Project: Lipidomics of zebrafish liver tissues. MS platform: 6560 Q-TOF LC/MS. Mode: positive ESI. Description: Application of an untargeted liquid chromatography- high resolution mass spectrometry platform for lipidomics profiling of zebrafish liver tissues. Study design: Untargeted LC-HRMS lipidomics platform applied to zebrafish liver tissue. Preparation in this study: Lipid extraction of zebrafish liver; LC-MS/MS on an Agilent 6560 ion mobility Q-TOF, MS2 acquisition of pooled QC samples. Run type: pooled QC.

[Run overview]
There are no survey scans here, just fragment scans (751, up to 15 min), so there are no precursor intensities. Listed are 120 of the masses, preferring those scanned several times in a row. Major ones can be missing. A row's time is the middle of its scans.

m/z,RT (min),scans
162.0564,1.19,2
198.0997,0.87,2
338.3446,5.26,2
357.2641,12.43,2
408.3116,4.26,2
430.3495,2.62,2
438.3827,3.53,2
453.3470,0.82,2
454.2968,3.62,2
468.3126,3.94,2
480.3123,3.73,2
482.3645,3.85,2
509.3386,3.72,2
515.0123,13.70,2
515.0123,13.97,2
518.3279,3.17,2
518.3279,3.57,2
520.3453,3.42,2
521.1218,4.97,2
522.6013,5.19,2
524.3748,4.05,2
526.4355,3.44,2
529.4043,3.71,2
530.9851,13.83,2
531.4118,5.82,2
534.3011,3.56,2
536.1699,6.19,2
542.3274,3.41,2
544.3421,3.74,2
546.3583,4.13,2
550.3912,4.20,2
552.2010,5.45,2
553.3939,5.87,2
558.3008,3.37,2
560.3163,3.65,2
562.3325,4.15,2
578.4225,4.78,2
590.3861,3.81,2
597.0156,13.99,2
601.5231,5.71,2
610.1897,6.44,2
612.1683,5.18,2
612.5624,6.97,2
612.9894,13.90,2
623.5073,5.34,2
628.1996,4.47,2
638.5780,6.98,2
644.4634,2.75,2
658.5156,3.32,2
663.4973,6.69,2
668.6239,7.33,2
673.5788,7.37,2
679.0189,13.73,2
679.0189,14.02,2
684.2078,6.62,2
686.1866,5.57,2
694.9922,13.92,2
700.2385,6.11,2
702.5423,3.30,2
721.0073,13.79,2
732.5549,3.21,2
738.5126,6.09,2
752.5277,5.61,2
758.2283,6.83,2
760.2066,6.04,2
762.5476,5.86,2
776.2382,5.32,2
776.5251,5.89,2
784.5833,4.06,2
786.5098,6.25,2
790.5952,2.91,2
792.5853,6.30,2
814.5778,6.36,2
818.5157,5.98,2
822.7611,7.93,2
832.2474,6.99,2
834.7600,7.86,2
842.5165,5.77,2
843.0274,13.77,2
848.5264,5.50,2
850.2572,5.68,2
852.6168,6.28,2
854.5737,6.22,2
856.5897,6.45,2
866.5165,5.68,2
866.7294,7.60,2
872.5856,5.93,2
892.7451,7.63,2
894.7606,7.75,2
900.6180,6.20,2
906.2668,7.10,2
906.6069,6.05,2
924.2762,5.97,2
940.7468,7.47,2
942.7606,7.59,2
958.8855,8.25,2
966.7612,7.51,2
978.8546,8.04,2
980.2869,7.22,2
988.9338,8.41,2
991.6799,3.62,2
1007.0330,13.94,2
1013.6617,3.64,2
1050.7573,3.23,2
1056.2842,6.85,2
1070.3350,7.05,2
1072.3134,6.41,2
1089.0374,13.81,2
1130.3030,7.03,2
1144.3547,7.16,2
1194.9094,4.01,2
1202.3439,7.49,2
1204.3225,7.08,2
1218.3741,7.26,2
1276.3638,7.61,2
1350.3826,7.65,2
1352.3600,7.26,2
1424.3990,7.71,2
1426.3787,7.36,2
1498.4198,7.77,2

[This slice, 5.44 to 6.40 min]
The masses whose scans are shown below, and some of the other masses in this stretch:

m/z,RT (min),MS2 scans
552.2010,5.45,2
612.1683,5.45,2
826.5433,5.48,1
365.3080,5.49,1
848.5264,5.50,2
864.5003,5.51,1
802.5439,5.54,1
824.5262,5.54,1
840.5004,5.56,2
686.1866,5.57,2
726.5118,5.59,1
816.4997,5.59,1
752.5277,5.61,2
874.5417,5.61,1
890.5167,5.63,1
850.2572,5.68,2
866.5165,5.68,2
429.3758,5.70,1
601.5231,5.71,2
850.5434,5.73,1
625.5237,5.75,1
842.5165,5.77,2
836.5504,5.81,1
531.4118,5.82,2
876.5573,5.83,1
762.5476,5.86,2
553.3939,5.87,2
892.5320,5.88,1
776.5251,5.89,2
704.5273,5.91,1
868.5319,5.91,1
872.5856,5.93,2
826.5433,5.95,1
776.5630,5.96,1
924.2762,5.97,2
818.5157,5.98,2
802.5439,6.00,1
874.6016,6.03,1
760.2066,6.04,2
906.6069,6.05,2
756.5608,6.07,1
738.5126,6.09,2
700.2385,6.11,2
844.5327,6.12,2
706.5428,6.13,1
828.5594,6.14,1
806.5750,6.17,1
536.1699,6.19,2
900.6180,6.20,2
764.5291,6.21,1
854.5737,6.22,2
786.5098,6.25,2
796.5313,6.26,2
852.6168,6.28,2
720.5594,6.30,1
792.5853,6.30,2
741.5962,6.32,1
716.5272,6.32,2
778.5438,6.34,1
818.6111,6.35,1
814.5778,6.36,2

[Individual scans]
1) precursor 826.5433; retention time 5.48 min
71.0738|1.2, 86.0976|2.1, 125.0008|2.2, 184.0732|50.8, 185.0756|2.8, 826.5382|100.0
Level 3: PC 40:10 | C48H76NO8P | [M+H]+.
Fragment ions: m/z 184.0732 C5H15NO4P+; m/z 826.5382 precursor

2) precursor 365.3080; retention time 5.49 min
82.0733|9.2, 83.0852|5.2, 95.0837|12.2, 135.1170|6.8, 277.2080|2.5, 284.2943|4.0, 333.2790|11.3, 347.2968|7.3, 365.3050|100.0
Ion formula probably C23H41O3+.

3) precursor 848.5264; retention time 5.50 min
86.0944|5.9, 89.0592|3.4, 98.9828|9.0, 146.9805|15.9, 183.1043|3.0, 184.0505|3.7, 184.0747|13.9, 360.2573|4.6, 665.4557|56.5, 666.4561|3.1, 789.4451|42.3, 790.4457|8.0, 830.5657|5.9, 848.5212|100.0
Elutes with scan 1, and together they fit one molecule, C48H76NO8P, as [M+H]+ there and [M+Na]+ here. Probably PC 40:10, C48H76NO8P, as [M+Na]+. Confidence 0.72.
Fragment ions: m/z 184.0747 C12H10NO+; m/z 665.4557 C45H61O4+; m/z 789.4451 C45H67NaO8P+ (C3H9N lost); m/z 848.5212 precursor

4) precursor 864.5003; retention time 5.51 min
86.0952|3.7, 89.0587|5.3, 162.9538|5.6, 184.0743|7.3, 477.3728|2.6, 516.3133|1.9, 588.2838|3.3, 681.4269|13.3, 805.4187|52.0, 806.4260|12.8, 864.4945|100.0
Appears at about the same time as scan 1, and the two masses fit one molecule, C48H76NO8P, as [M+H]+ there and [M+K]+ here. Probably PC 40:10, C48H76NO8P, as [M+K]+. This ion alone may not settle the call. Confidence 0.85.
Fragment ions: m/z 477.3728 C33H49O2+; m/z 588.2838 C30H48KNO6P+; m/z 805.4187 C45H67KO8P+ (C3H9N lost); m/z 806.4260 C45H68KO8P+•; m/z 864.4945 precursor

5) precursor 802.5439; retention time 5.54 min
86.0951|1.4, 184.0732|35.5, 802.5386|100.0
phosphatidylcholine; PC 38:8; C46H76NO8P; [M+H]+.
Fragment ions: m/z 184.0732 C5H15NO4P+; m/z 802.5386 precursor

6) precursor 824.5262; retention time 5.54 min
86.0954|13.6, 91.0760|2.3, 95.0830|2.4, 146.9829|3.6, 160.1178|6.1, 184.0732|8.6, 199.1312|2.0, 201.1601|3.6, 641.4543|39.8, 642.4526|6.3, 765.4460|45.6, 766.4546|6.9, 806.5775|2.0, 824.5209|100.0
Appears at about the same time as scan 5, and the two masses fit one molecule, C46H76NO8P, as [M+H]+ there and [M+Na]+ here. So this ion is probably C46H76NNaO8P+.
Fragment ions: m/z 86.0954 C5H12N+; m/z 91.0760 C4H11O2+; m/z 146.9829 C4H4O4P+; m/z 765.4460 C43H67NaO8P+ (C3H9N lost); m/z 766.4546 C43H68NaO8P+•; m/z 824.5209 precursor

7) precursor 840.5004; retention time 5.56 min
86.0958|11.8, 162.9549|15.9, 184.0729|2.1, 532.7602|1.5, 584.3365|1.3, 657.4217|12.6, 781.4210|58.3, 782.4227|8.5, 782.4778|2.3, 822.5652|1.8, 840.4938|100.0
Comes out with scan 5, and the two masses fit one molecule, C46H76NO8P, as [M+H]+ there and [M+K]+ here. Probably PC 38:8, C46H76NO8P, as [M+K]+. This ion alone may not settle the call. Confidence 0.75.
Fragment ions: m/z 86.0958 C5H12N+; m/z 162.9549 C2H5KO4P+; m/z 781.4210 C43H67KO8P+ (C3H9N lost); m/z 840.4938 precursor

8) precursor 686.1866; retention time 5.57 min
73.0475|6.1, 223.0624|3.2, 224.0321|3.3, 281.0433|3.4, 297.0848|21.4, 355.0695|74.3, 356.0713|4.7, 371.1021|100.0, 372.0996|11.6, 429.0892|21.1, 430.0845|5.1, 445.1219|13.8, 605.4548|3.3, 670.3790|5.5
Reads as siloxane background ion. Confidence 0.95.

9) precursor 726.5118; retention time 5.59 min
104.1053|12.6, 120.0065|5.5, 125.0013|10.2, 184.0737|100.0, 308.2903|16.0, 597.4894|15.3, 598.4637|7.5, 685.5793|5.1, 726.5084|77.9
PC 32:4, C40H72NO8P, [M+H]+; phosphatidylcholine by its class-specific fragments.
Fragment ions: m/z 184.0737 C5H15NO4P+; m/z 726.5084 precursor

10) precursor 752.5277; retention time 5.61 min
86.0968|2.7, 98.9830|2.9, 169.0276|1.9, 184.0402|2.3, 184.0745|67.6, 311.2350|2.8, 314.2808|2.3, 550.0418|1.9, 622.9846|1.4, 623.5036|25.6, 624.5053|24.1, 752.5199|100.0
Ion C42H75NO8P+, likely [M+H]+ of C42H74NO8P; structure open. Confidence 0.86. Class: Glycerophospholipids.
Fragment ions: m/z 86.0968 C5H12N+; m/z 311.2350 C15H36O4P+; m/z 623.5036 C41H67O4+; m/z 752.5199 precursor

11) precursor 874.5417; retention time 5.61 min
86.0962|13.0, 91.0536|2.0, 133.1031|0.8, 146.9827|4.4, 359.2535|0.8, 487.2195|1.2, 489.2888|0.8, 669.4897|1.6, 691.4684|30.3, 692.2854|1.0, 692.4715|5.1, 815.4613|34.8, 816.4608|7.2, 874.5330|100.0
Lipid PC 42:11 (C50H78NO8P, [M+Na]+); chains and positions are not fixed. Confidence 0.93.
Fragment ions: m/z 86.0962 C5H12N+; m/z 91.0536 C7H7+; m/z 815.4613 C47H69NaO8P+ (C3H9N lost); m/z 874.5330 precursor

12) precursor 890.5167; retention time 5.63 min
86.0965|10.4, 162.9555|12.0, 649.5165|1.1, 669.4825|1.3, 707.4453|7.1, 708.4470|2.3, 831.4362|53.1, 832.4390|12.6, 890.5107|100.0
Appears at about the same time as scan 11, and together they fit one molecule, C50H78NO8P, as [M+Na]+ there and [M+K]+ here. Going by this scan only: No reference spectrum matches. No confident formula. Losses from the precursor: C3H9N to 831.4362. Small ions: 86.0965 C5H12N+. Often a marker: 86.0965 (leucine or isoleucine immonium); isomers are possible.

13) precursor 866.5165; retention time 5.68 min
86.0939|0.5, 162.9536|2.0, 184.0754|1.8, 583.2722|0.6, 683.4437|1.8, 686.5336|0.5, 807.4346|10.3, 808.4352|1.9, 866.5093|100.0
Ion formula probably C48H78KNO8P+. This ion alone may not settle the call. Confidence 0.54.
Fragment ions: m/z 184.0754 C12H10NO+; m/z 807.4346 C45H69KO8P+ (C3H9N lost); m/z 866.5093 precursor

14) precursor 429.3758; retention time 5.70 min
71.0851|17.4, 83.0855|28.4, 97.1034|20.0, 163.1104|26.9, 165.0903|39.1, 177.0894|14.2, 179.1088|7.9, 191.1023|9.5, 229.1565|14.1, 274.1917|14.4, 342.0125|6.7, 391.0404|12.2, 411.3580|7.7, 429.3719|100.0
Ion formula probably C29H49O2+.

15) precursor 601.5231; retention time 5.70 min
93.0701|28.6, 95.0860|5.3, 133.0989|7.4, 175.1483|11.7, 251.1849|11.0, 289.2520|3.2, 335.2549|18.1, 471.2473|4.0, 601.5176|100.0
Ion formula probably C39H69O4+. Confidence 0.59.
Fragment ions: m/z 93.0701 C7H9+; m/z 95.0860 C7H11+; m/z 175.1483 C13H19+; m/z 289.2520 C20H33O+; m/z 601.5176 precursor

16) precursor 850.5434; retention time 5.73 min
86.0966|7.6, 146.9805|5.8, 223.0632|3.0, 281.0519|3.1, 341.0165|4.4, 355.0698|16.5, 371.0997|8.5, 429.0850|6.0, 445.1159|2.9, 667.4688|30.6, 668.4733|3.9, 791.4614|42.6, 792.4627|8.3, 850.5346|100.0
Ion C48H78NNaO8P+, likely [M+Na]+ of C48H78NO8P; structure open. Confidence 0.92. Class: Glycerophospholipids.
Fragment ions: m/z 86.0966 C5H12N+; m/z 355.0698 C17H17NaO5P+; m/z 791.4614 C45H69NaO8P+ (C3H9N lost); m/z 850.5346 precursor

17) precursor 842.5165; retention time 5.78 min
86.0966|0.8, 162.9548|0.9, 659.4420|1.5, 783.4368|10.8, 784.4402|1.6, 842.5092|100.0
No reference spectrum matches. No confident formula. Losses from the precursor: C3H9N to 783.4368. Small ions: 86.0966 C5H12N+.

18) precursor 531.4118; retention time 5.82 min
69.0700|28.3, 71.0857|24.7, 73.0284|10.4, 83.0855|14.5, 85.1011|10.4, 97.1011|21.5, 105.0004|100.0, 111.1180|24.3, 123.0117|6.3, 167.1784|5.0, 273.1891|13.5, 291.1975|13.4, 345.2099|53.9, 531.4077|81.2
C30H58O5S, [M+H]+: C(CC(=O)OCCCCCCCCCCCC)SCCC(=O)OCCCCCCC(O)CCCCC or an isomer (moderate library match). Branching and double-bond position are not determined by this spectrum.
Fragment ions: m/z 71.0857 C5H11+; m/z 73.0284 C3H5O2+; m/z 83.0855 C6H11+; m/z 85.1011 C6H13+; m/z 97.1011 C7H13+; m/z 105.0004 C3H5O2S+; m/z 123.0117 C3H7O3S+; m/z 167.1784 C12H23+; m/z 291.1975 C15H31O3S+; m/z 345.2099 C18H33O4S+; m/z 531.4077 precursor

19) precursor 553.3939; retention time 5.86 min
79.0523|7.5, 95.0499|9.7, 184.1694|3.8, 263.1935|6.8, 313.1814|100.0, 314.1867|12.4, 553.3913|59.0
Elutes with scan 18, and together they fit one molecule, C30H58O5S, as [M+H]+ there and [M+Na]+ here. That would make the ion C30H58NaO5S+.

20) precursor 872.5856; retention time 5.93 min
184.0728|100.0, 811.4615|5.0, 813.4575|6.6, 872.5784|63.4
Ion C50H83NO9P+, likely [M+H]+ of C50H82NO9P; structure open. A better scan would help confirm this. Confidence 0.77.
Fragment ions: m/z 184.0728 C5H15NO4P+; m/z 872.5784 precursor

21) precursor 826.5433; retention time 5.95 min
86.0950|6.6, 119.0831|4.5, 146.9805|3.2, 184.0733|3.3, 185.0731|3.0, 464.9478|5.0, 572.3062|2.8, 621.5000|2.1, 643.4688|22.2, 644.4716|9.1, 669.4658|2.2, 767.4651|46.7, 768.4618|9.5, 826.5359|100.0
Ion formula C46H78NNaO8P+; adduct and structure open.

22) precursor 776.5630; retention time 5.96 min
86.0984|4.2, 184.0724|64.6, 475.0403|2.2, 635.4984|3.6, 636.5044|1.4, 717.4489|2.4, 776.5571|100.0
Ion formula probably C45H79NO7P+. A better scan would help confirm this. Confidence 0.60.
Fragment ions: m/z 184.0724 C5H15NO4P+; m/z 635.4984 C35H72O7P+; m/z 776.5571 precursor

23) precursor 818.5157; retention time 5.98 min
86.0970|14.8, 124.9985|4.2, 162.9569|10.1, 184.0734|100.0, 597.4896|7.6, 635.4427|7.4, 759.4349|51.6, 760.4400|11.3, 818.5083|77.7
A weak lead: PC 36:5, C44H78NO8P, [M+K]+. This ion alone may not settle the call. Confidence 0.58.
Fragment ions: m/z 86.0970 C5H12N+; m/z 759.4349 C41H69KO8P+ (C3H9N lost); m/z 818.5083 precursor

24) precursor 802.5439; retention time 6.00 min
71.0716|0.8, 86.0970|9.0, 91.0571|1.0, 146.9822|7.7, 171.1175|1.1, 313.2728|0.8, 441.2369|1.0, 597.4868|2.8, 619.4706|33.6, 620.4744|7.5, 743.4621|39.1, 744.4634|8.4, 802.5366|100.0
Elutes with scan 23, and the two masses fit one molecule, C44H78NO8P, as [M+K]+ there and [M+Na]+ here. Lipid PC 36:5 (C44H78NO8P, [M+Na]+); chains and positions are not fixed. Confidence 0.95.
Fragment ions: m/z 86.0970 C5H12N+; m/z 146.9822 C2H5NaO4P+; m/z 597.4868 C39H65O4+; m/z 743.4621 C41H69NaO8P+ (C3H9N lost); m/z 802.5366 precursor

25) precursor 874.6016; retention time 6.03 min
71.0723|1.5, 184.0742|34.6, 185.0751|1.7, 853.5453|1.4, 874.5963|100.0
Ion formula probably C50H85NO9P+. A better scan would help confirm this.

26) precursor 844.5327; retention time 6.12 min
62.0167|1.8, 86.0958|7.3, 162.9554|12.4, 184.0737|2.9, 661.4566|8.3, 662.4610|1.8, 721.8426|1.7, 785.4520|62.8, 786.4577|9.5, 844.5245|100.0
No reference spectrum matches. No confident formula. Losses from the precursor: C3H9N to 785.4520. Small ions: 86.0958 C5H12N+.

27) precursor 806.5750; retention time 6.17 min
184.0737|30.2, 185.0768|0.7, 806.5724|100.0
Lipid PC 38:6 (C46H80NO8P, [M+H]+); chains and positions are not fixed. Confidence 0.94.
Fragment ions: m/z 184.0737 C5H15NO4P+; m/z 806.5724 precursor

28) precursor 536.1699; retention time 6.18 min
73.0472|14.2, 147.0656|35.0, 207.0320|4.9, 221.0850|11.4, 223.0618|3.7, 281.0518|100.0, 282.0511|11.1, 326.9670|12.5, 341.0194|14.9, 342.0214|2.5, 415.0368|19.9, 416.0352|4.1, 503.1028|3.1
Reads as siloxane background ion. Confidence 0.95.

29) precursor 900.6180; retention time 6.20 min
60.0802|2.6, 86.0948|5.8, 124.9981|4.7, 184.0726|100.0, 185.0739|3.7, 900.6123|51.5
Ion formula probably C52H87NO9P+. Confidence 0.71.
Fragment ions: m/z 184.0726 C5H15NO4P+; m/z 900.6123 precursor

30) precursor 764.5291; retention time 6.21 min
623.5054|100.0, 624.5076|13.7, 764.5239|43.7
Ion formula C43H75NO8P+; adduct and structure open.

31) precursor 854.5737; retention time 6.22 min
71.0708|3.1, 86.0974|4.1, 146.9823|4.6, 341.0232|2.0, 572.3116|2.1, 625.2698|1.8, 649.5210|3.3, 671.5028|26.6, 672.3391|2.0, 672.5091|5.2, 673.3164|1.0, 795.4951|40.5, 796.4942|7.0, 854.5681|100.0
Ion formula C48H82NNaO8P+; adduct and structure open.

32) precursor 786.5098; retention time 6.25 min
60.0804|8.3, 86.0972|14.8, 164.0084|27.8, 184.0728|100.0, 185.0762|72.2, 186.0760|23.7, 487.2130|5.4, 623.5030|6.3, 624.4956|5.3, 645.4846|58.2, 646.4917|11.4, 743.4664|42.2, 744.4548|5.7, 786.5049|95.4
Ion formula probably C43H74NNaO8P+. Confidence 0.66.
Fragment ions: m/z 60.0804 C3H10N+; m/z 86.0972 C5H12N+; m/z 164.0084 C2H8NNaO4P+; m/z 623.5030 C41H67O4+; m/z 646.4917 C37H70NNaO4P+; m/z 744.4548 C40H68NNaO8P+ (C3H6 lost); m/z 786.5049 precursor

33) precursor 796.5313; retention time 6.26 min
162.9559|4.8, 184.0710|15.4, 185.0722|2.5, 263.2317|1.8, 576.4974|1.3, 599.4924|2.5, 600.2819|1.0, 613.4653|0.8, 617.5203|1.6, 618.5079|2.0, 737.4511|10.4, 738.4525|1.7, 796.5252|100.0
Ion formula probably C42H80KNO8P+. This ion alone may not settle the call.

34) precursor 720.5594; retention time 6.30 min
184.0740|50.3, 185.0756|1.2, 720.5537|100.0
Ion C39H79NO8P+, likely [M+H]+ of C39H78NO8P; structure open. A better scan would help confirm this. Confidence 0.75.
Fragment ions: m/z 184.0740 C5H15NO4P+; m/z 720.5537 precursor

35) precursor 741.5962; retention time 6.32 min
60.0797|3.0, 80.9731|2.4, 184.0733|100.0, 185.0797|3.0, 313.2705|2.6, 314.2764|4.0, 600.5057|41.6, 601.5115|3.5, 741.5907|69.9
Ion formula probably C42H82N2O6P+. Confidence 0.78.
Fragment ions: m/z 184.0733 C5H15NO4P+; m/z 741.5907 precursor

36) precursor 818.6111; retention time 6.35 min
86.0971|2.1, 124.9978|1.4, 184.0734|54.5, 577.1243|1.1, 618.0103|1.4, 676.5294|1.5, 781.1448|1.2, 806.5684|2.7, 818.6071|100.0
Level 3: PC O-40:7 | C48H84NO7P | [M+H]+. Sum composition; the individual chains are not resolved.
Fragment ions: m/z 184.0734 C5H15NO4P+; m/z 818.6071 precursor

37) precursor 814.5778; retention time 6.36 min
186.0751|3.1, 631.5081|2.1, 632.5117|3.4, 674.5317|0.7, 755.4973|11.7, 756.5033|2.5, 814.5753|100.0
Probably PC O-38:6, C46H82NO7P, as [M+Na]+. Confidence 0.74.
Fragment ions: m/z 186.0751 C8H12NO4+; m/z 631.5081 C43H67O3+; m/z 632.5117 C37H72NNaO3P+; m/z 755.4973 C43H73NaO7P+ (C3H9N lost); m/z 814.5753 precursor

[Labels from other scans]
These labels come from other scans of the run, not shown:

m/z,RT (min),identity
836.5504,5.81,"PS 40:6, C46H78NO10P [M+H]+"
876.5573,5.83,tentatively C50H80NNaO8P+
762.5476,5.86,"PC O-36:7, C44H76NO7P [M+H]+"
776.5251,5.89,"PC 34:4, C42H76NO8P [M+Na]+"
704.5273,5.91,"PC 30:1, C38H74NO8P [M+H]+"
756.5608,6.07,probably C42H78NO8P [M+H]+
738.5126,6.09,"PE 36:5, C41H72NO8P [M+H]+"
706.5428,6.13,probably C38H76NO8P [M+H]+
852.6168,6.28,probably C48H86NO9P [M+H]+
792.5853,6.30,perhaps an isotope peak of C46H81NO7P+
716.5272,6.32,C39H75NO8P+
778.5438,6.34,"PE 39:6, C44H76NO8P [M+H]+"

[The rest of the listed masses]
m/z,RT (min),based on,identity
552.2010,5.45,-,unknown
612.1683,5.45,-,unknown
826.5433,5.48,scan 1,"PC 40:10, C48H76NO8P [M+H]+"
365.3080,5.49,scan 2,tentatively C23H41O3+
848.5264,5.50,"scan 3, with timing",probably [M+Na]+ of the molecule that gives 826.5433 (PC 40:10)
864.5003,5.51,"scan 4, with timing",probably [M+K]+ of the molecule that gives 826.5433 (PC 40:10)
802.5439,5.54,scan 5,"PC 38:8, C46H76NO8P [M+H]+"
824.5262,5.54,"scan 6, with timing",probably [M+Na]+ of the molecule that gives 802.5439 (PC 38:8)
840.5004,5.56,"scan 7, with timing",probably [M+K]+ of the molecule that gives 802.5439 (PC 38:8)
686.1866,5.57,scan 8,probably a siloxane background ion
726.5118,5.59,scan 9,"PC 32:4, C40H72NO8P [M+H]+"
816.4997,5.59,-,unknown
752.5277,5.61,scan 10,probably C42H74NO8P [M+H]+
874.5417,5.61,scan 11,"PC 42:11, C50H78NO8P [M+Na]+"
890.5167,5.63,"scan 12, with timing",probably [M+K]+ of the molecule that gives 874.5417 (PC 42:11)
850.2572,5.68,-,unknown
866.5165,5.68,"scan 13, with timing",probably [M+K]+ of the molecule that gives 850.5434 (C48H78NO8P)
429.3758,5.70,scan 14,tentatively C29H49O2+
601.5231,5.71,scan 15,tentatively C39H69O4+
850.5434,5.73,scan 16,probably C48H78NO8P [M+Na]+
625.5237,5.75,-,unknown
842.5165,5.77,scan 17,unknown
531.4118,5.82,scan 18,"tentatively CCCCCCCCCCCCOC(=O)CCSCCC(=O)OCCCCCCC(O)CCCCC or an isomer, C30H58O5S [M+H]+, usually a lab contaminant"
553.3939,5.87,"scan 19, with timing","probably [M+Na]+ of the molecule that gives 531.4118 (tentatively CCCCCCCCCCCCOC(=O)CCSCCC(=O)OCCCCCCC(O)CCCCC or an isomer), usually a lab contaminant"
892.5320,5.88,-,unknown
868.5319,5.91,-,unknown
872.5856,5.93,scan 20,probably C50H82NO9P [M+H]+
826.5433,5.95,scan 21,probably C46H78NNaO8P+
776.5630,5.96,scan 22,tentatively C45H79NO7P+
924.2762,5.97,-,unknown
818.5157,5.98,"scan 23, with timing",probably [M+K]+ of the molecule that gives 802.5439 (PC 36:5)
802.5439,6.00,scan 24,"PC 36:5, C44H78NO8P [M+Na]+"
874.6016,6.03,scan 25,tentatively C50H85NO9P+
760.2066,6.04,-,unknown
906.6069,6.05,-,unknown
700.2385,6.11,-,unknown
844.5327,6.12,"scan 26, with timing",probably [M+K]+ of the molecule that gives 806.5750 (PC 38:6)
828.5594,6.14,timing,probably [M+Na]+ of the molecule that gives 806.5750 (PC 38:6)
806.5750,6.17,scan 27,"PC 38:6, C46H80NO8P [M+H]+"
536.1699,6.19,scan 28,probably a siloxane background ion
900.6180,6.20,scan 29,tentatively C52H87NO9P+
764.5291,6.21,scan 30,probably C43H75NO8P+
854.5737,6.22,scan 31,probably C48H82NNaO8P+
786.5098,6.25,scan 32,tentatively C43H74NNaO8P+
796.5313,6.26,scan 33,tentatively C42H80KNO8P+
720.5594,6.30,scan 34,probably C39H78NO8P [M+H]+
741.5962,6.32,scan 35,tentatively C42H82N2O6P+
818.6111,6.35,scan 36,"PC O-40:7, C48H84NO7P [M+H]+"
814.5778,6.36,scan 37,"likely PC O-38:6, C46H82NO7P [M+Na]+"

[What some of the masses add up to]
- At 5.48 min, 3 masses probably come from one molecule, PC 40:10 (C48H76NO8P): 826.5433 [M+H]+, 848.5264 [M+Na]+ and 864.5003 [M+K]+.
- At 5.54 min, 3 masses probably come from one molecule, PC 38:8 (C46H76NO8P): 802.5439 [M+H]+, 824.5262 [M+Na]+ and 840.5004 [M+K]+.
- At 5.61 min, 2 masses probably come from one molecule, PC 42:11 (C50H78NO8P): 874.5417 [M+Na]+ and 890.5167 [M+K]+.
- At 5.73 min, 2 masses probably come from one molecule, C48H78NO8P: 850.5434 [M+Na]+ and 866.5165 [M+K]+.
- At 5.82 min, 2 masses probably come from one molecule, tentatively CCCCCCCCCCCCOC(=O)CCSCCC(=O)OCCCCCCC(O)CCCCC or an isomer (C30H58O5S), usually a lab contaminant: 531.4118 [M+H]+ and 553.3939 [M+Na]+.
- At 6.00 min, 2 masses probably come from one molecule, PC 36:5 (C44H78NO8P): 802.5439 [M+Na]+ and 818.5157 [M+K]+.
- At 6.17 min, 3 masses probably come from one molecule, PC 38:6 (C46H80NO8P): 806.5750 [M+H]+, 828.5594 [M+Na]+ and 844.5327 [M+K]+.